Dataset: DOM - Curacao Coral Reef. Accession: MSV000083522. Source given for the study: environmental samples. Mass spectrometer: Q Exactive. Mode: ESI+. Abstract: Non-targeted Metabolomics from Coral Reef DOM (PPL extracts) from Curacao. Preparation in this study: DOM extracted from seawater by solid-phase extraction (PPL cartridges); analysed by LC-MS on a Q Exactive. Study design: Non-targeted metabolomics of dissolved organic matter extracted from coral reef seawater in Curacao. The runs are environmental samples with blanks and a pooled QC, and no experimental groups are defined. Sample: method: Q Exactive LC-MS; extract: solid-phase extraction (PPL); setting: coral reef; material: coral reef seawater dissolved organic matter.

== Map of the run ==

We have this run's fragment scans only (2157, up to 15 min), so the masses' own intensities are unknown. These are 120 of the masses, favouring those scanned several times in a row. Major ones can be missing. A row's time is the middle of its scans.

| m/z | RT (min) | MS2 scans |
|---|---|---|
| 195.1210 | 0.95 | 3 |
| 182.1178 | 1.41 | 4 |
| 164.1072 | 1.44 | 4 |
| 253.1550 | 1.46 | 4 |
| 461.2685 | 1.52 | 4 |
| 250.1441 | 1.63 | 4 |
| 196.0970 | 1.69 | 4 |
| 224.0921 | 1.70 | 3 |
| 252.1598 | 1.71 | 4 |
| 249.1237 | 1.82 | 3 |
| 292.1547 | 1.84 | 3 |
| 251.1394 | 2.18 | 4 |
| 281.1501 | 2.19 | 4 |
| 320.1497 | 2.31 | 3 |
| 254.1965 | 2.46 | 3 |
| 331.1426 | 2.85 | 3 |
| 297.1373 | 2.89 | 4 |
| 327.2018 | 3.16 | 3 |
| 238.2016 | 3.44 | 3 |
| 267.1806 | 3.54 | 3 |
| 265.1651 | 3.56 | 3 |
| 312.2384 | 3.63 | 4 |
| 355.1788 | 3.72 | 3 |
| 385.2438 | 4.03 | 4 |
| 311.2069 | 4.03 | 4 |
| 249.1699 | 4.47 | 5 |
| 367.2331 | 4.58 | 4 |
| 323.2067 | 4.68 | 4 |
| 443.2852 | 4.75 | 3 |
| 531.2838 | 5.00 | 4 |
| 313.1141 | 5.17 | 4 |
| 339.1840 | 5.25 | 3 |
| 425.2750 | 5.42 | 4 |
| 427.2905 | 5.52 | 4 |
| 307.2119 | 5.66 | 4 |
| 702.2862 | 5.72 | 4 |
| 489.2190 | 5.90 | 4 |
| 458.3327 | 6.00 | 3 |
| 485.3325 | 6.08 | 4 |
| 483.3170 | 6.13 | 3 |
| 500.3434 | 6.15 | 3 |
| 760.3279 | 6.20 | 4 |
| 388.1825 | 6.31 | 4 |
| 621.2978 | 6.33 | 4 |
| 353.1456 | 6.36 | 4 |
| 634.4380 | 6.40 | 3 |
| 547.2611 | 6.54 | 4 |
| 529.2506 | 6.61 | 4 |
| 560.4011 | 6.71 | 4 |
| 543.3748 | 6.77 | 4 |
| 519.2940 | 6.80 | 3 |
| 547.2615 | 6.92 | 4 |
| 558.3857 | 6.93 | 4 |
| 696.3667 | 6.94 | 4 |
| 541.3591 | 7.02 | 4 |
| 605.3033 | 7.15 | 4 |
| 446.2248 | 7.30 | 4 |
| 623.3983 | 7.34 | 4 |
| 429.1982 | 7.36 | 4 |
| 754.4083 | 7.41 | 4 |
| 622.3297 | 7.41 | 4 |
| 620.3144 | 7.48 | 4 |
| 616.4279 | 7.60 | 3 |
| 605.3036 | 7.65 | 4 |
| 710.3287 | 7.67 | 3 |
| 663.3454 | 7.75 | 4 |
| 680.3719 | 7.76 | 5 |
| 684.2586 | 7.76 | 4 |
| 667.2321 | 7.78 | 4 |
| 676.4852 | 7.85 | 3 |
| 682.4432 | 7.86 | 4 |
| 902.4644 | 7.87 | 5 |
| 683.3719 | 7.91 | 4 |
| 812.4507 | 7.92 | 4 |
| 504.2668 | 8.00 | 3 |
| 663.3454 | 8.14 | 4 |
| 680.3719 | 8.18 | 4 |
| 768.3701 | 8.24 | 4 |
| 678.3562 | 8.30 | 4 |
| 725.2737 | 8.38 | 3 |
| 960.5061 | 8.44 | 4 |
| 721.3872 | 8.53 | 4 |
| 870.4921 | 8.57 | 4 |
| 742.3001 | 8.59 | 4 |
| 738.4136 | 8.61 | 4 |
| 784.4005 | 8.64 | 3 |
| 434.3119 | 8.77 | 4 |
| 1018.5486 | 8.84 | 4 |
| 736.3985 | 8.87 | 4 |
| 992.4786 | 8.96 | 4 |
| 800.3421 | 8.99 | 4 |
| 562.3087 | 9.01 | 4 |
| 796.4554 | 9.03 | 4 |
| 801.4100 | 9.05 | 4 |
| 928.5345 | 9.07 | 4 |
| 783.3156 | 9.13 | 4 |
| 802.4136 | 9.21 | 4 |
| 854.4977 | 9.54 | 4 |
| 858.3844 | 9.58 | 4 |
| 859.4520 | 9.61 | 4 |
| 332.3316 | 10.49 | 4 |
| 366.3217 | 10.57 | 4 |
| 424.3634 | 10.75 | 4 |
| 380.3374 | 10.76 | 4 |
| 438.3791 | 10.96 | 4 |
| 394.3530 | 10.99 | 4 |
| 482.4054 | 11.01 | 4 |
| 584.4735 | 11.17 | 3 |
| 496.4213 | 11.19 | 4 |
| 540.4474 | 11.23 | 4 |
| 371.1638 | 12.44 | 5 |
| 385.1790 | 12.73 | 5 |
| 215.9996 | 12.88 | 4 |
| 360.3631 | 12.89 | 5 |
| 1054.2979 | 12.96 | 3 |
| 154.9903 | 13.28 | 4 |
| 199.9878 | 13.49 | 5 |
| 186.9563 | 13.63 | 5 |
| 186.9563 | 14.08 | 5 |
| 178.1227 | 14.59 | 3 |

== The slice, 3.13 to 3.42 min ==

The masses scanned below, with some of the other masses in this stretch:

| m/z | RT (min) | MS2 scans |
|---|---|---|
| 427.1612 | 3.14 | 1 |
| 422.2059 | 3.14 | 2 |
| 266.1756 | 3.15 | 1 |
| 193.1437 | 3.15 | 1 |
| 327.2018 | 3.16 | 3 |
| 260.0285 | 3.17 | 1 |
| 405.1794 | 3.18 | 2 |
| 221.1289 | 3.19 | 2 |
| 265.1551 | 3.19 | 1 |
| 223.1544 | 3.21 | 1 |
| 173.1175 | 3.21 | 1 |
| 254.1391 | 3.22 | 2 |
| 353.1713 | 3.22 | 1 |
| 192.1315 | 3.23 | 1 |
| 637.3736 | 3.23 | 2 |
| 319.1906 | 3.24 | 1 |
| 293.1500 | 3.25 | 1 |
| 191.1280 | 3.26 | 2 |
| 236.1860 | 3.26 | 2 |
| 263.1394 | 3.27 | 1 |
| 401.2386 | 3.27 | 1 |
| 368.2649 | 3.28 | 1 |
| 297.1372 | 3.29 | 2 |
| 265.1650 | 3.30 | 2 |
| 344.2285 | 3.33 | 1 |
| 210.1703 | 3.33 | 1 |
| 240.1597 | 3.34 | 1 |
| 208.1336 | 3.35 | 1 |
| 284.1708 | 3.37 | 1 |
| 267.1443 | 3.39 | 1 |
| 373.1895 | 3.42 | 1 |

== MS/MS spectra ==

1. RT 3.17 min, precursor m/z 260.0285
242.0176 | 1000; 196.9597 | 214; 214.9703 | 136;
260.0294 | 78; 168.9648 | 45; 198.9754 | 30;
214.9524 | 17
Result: Assigned product ions: 242.0176 C10H13BrNO+, 196.9597 C8H6BrO+. Ion C10H15BrNO2+, likely [M+H]+ of C10H14BrNO2; structure open. (p = 1.00). Likely class: Benzene and substituted derivatives.
Structure candidates for C10H14BrNO2 [M+H]+, most likely first:
- CN(C)Cc1cc(Br)cc(CO)c1O (in silico): 0.14
- other: 0.86

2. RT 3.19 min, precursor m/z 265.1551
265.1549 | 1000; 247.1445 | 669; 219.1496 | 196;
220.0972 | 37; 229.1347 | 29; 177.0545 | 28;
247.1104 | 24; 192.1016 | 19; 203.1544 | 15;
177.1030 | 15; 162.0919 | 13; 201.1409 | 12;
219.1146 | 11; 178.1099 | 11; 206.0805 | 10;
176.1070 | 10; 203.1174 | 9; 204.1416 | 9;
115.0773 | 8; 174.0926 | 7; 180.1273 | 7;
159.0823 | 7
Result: Fragment formulas: 247.1445 C14H19N2O2+, 220.0972 C12H14NO3+, 219.1496 C13H19N2O+, 177.0545 C10H9O3+. Ion C14H21N2O3+, likely [M+H]+ of C14H20N2O3; structure open. (p = 0.94)

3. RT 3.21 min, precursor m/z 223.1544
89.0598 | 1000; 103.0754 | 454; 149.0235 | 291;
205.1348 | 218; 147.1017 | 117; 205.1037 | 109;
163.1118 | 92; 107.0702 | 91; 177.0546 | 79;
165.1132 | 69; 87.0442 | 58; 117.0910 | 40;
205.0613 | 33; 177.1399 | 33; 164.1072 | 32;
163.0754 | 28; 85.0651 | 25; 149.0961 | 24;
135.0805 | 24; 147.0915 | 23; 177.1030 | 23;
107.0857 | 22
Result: By mass alone: 165.1132 C8H13N4+, 147.1017 C7H15O3+, 107.0702 C4H11O3+, 103.0754 C5H11O2+, 89.0598 C4H9O2+. Tentative formulas, best first: C10H23O5+ 0.37.

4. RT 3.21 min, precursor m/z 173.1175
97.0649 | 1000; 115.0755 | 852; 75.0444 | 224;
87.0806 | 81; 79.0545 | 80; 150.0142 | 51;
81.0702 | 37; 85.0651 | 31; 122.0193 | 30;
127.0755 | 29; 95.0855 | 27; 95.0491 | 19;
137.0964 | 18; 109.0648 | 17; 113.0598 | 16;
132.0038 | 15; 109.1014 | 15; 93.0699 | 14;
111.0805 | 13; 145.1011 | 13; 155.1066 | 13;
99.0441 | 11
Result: Assigned ions: 115.0755 C6H11O2+, 97.0649 C6H9O+, 87.0806 C5H11O+, 79.0545 C6H7+, 75.0444 C3H7O2+. Composition C9H17O3+; not identified further. (p = 0.99)

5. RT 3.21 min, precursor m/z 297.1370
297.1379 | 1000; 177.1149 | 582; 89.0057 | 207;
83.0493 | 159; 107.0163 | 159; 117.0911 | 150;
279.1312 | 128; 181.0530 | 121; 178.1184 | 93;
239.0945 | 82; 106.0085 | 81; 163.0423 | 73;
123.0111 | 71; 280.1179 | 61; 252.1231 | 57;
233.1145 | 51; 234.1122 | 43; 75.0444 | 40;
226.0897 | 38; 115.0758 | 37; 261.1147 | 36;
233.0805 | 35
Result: By mass alone: 117.0911 C6H13O2+, 115.0758 C6H11O2+, 83.0493 C5H7O+, 75.0444 C3H7O2+.

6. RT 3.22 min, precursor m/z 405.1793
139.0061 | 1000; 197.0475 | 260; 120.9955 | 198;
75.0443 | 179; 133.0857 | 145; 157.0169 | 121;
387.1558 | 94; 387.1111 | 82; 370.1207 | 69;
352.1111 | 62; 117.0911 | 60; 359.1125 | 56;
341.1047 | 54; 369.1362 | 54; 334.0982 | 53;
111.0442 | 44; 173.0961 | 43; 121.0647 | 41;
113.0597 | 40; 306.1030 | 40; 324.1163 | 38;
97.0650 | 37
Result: Tentative composition C15H33O10S+. This ion alone may not settle the call. (p = 0.69)

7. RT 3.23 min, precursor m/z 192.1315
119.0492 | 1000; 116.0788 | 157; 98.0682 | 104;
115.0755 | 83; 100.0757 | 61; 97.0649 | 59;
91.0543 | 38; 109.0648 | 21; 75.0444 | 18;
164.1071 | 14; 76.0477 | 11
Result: Composition C9H19O4+; not identified further. The selected precursor is its M+1 isotope peak.

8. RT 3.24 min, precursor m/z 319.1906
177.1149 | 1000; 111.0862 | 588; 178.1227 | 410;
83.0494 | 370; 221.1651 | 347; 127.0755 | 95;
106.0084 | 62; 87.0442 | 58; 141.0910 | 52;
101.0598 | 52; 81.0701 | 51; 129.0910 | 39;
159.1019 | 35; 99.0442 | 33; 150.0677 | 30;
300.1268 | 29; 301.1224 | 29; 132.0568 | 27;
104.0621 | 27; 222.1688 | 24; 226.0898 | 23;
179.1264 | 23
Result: By mass alone: 141.0910 C8H13O2+, 127.0755 C7H11O2+, 101.0598 C5H9O2+, 87.0442 C4H7O2+, 83.0494 C5H7O+.

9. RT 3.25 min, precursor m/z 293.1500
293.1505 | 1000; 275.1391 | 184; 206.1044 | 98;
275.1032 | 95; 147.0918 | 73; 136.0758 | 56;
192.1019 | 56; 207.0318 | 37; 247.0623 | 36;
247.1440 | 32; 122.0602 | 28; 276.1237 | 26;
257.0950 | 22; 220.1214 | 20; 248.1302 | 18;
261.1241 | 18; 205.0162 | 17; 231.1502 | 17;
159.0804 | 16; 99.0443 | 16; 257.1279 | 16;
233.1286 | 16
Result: Fragment formulas: 275.1391 C15H19N2O3+, 192.1019 C11H14NO2+, 147.0918 C9H11N2+, 136.0758 C8H10NO+. Composition C15H21N2O4+; not identified further. (p = 0.99)

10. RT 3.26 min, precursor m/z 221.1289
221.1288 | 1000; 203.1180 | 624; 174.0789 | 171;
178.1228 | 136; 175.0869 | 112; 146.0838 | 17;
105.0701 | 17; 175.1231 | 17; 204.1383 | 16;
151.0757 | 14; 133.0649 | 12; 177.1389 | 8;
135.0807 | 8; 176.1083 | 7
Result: Fragment formulas: 203.1180 C12H15N2O+, 178.1228 C11H16NO+, 175.0869 C10H11N2O+. Ion C12H17N2O2+, likely [M+H]+ of C12H16N2O2; structure open. (p = 0.91)

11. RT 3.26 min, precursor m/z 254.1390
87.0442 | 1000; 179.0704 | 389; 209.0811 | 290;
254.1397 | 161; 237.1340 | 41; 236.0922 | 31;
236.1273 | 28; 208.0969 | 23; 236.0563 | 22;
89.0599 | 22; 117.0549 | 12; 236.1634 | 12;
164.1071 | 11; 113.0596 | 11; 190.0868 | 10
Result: Composition C13H20NO4+; not identified further. (p = 0.94)

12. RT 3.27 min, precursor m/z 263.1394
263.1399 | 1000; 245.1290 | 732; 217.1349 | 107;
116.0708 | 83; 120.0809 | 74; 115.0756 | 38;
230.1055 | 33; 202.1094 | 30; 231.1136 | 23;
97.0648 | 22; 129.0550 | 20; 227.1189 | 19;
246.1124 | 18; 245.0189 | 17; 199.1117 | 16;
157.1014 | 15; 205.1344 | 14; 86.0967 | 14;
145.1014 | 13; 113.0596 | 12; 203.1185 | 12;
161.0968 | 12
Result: Fragments: 245.1290 C14H17N2O2+, 120.0809 C8H10N+, 116.0708 C5H10NO2+. Ion C14H19N2O3+, likely [M+H]+ of C14H18N2O3; structure open. (p = 0.71)

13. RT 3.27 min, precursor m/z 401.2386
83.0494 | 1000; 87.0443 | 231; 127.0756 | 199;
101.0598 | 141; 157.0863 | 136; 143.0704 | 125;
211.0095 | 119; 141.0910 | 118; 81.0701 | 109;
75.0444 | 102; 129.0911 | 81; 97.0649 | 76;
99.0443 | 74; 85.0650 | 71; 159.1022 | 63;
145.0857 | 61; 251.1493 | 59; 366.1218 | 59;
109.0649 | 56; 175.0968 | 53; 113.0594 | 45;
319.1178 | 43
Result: Tentative formulas, best first: C17H37O10+ 0.53. If right, neutral C17H36O10, [M+H]+. If C17H37O10+: assigned product ions: 127.0756 C7H11O2+, 87.0443 C4H7O2+, 83.0494 C5H7O+.

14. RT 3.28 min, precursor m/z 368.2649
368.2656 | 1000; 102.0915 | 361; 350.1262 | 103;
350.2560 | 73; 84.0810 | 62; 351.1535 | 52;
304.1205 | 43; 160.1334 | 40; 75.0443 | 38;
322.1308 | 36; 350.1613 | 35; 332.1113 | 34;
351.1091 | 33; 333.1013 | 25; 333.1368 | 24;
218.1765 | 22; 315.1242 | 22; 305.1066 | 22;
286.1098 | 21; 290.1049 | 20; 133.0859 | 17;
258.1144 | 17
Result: Peaks explained: 160.1334 C8H18NO2+, 133.0859 C6H13O3+, 102.0915 C5H12NO+, 84.0810 C5H10N+, 75.0443 C3H7O2+. Tentative composition C17H38NO7+. (p = 0.57)

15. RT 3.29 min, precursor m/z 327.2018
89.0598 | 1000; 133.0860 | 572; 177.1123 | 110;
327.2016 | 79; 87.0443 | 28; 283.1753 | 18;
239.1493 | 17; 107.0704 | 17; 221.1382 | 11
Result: Fragments: 133.0860 C6H13O3+, 89.0598 C4H9O2+. Composition C14H31O8+; not identified further. (p = 1.00) Likely class: Organooxygen compounds.

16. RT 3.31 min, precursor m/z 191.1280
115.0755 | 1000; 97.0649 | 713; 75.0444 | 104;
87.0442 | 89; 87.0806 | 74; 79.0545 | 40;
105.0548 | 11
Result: Assigned ions: 115.0755 C6H11O2+, 97.0649 C6H9O+, 75.0444 C3H7O2+. Composition C9H19O4+; not identified further. (p = 1.00)

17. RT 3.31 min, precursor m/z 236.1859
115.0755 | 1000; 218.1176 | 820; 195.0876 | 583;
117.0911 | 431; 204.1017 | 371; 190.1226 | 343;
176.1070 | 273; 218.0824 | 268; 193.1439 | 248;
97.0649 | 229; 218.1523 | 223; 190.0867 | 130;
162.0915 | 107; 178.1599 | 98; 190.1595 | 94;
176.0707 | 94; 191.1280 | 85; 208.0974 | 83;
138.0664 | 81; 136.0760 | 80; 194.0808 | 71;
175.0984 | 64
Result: Tentative composition C11H26NO4+. A better scan would help confirm this.

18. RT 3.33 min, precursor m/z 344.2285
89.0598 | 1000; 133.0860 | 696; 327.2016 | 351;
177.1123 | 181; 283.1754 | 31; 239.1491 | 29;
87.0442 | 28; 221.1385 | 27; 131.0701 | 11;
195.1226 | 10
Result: Fragments: 327.2016 C14H31O8+, 177.1123 C8H17O4+, 133.0860 C6H13O3+, 89.0598 C4H9O2+. Best structure, with high confidence: heptaethylene glycol, OCCOCCOCCOCCOCCOCCOCCO (C14H30O8, [M+NH4]+). (p = 0.96). Likely class: Organooxygen compounds.
Structure candidates for C14H30O8 [M+NH4]+, most likely first:
- heptaethylene glycol, OCCOCCOCCOCCOCCOCCOCCO: 0.96
- other: 0.04

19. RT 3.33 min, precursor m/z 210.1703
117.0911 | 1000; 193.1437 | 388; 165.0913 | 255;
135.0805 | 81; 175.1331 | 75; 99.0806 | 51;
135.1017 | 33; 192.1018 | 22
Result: Fragments: 193.1437 C9H21O4+, 175.1331 C9H19O3+, 117.0911 C6H13O2+. Ion C9H24NO4+, likely [M+NH4]+ of C9H20O4; structure open. (p = 0.93). Likely class: Organooxygen compounds.
Structure candidates for C9H20O4 [M+NH4]+, most likely first:
- 3-[3-(3-hydroxypropoxy)propoxy]propan-1-ol, OCCCOCCCOCCCO: 0.11
- other: 0.89

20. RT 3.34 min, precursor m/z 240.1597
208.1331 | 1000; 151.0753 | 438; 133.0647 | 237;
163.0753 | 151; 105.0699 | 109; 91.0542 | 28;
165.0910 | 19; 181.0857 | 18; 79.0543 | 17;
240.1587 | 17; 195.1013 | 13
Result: Peaks explained: 208.1331 C12H18NO2+, 151.0753 C9H11O2+. Ion C13H22NO3+, likely [M+H]+ of C13H21NO3; structure open. (p = 0.97)

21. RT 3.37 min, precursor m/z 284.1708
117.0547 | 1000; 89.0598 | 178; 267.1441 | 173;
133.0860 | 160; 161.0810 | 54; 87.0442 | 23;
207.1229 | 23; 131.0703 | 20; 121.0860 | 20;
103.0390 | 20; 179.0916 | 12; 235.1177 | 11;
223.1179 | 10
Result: Precursor loses NH3 to 267.1441. [M+NH4]+ of C11H22O7; best candidate, uncertain: COC(=O)COCCOCCOCCOCCO. (p = 0.69). Likely class: Carboxylic acids and derivatives.
Structure candidates for C11H22O7 [M+NH4]+, most likely first:
- COC(=O)COCCOCCOCCOCCO: 0.69
- other: 0.31

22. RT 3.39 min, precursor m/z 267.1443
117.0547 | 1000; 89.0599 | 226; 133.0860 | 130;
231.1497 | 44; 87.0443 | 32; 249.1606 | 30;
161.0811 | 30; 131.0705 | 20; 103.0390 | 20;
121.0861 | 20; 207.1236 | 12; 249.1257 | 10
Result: Appears at about the same time as scan 21, and the two masses fit one molecule, C11H22O7, as [M+NH4]+ there and [M+H]+ here. The ion is then C11H23O7+.
Structure candidates for C11H22O7 [M+H]+, most likely first:
- COC(=O)COCCOCCOCCOCCO: 0.37
- other: 0.63

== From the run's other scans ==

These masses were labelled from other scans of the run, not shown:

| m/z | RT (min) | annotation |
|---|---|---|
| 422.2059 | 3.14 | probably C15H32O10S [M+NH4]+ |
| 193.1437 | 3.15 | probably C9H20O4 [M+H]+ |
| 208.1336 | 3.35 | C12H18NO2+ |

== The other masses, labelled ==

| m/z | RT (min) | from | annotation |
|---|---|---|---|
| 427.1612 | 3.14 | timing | probably [M+Na]+ of the molecule that gives 422.2059 (C15H32O10S) |
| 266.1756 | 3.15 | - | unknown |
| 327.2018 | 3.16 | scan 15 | C14H31O8+ |
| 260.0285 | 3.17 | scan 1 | probably C10H14BrNO2 [M+H]+ |
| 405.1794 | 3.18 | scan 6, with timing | probably [M+H]+ of the molecule that gives 422.2059 (C15H32O10S) |
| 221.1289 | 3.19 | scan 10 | probably C12H16N2O2 [M+H]+ |
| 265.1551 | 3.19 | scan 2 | probably C14H20N2O3 [M+H]+ |
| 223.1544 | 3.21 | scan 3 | unknown |
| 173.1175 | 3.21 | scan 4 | C9H17O3+ |
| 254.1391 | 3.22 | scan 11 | C13H20NO4+ |
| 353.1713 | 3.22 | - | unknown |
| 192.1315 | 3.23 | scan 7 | perhaps an isotope peak of C9H19O4+ |
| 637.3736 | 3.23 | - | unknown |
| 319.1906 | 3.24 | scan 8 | unknown |
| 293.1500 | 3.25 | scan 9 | C15H21N2O4+ |
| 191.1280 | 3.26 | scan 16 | C9H19O4+ |
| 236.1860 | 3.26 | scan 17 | tentatively C11H26NO4+ |
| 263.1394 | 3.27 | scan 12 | probably C14H18N2O3 [M+H]+ |
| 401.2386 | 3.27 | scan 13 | unknown |
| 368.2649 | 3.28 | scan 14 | tentatively C17H38NO7+ |
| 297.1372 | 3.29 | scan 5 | unknown |
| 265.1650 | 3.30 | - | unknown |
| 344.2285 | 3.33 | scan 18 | heptaethylene glycol, C14H30O8 [M+NH4]+, usually a lab contaminant |
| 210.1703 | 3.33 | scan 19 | probably C9H20O4 [M+NH4]+ |
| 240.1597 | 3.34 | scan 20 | probably C13H21NO3 [M+H]+ |
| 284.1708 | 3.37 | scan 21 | tentatively COC(=O)COCCOCCOCCOCCO, C11H22O7 [M+NH4]+, usually a lab contaminant |
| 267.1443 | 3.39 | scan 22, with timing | probably [M+H]+ of the molecule that gives 284.1708 (tentatively COC(=O)COCCOCCOCCOCCO), usually a lab contaminant |
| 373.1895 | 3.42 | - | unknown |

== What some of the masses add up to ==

- At 3.14 min, 3 masses probably come from one molecule, C15H32O10S: 422.2059 [M+NH4]+, 405.1794 [M+H]+ and 427.1612 [M+Na]+.
- At 3.37 min, 2 masses probably come from one molecule, tentatively COC(=O)COCCOCCOCCOCCO (C11H22O7), usually a lab contaminant: 284.1708 [M+NH4]+ and 267.1443 [M+H]+.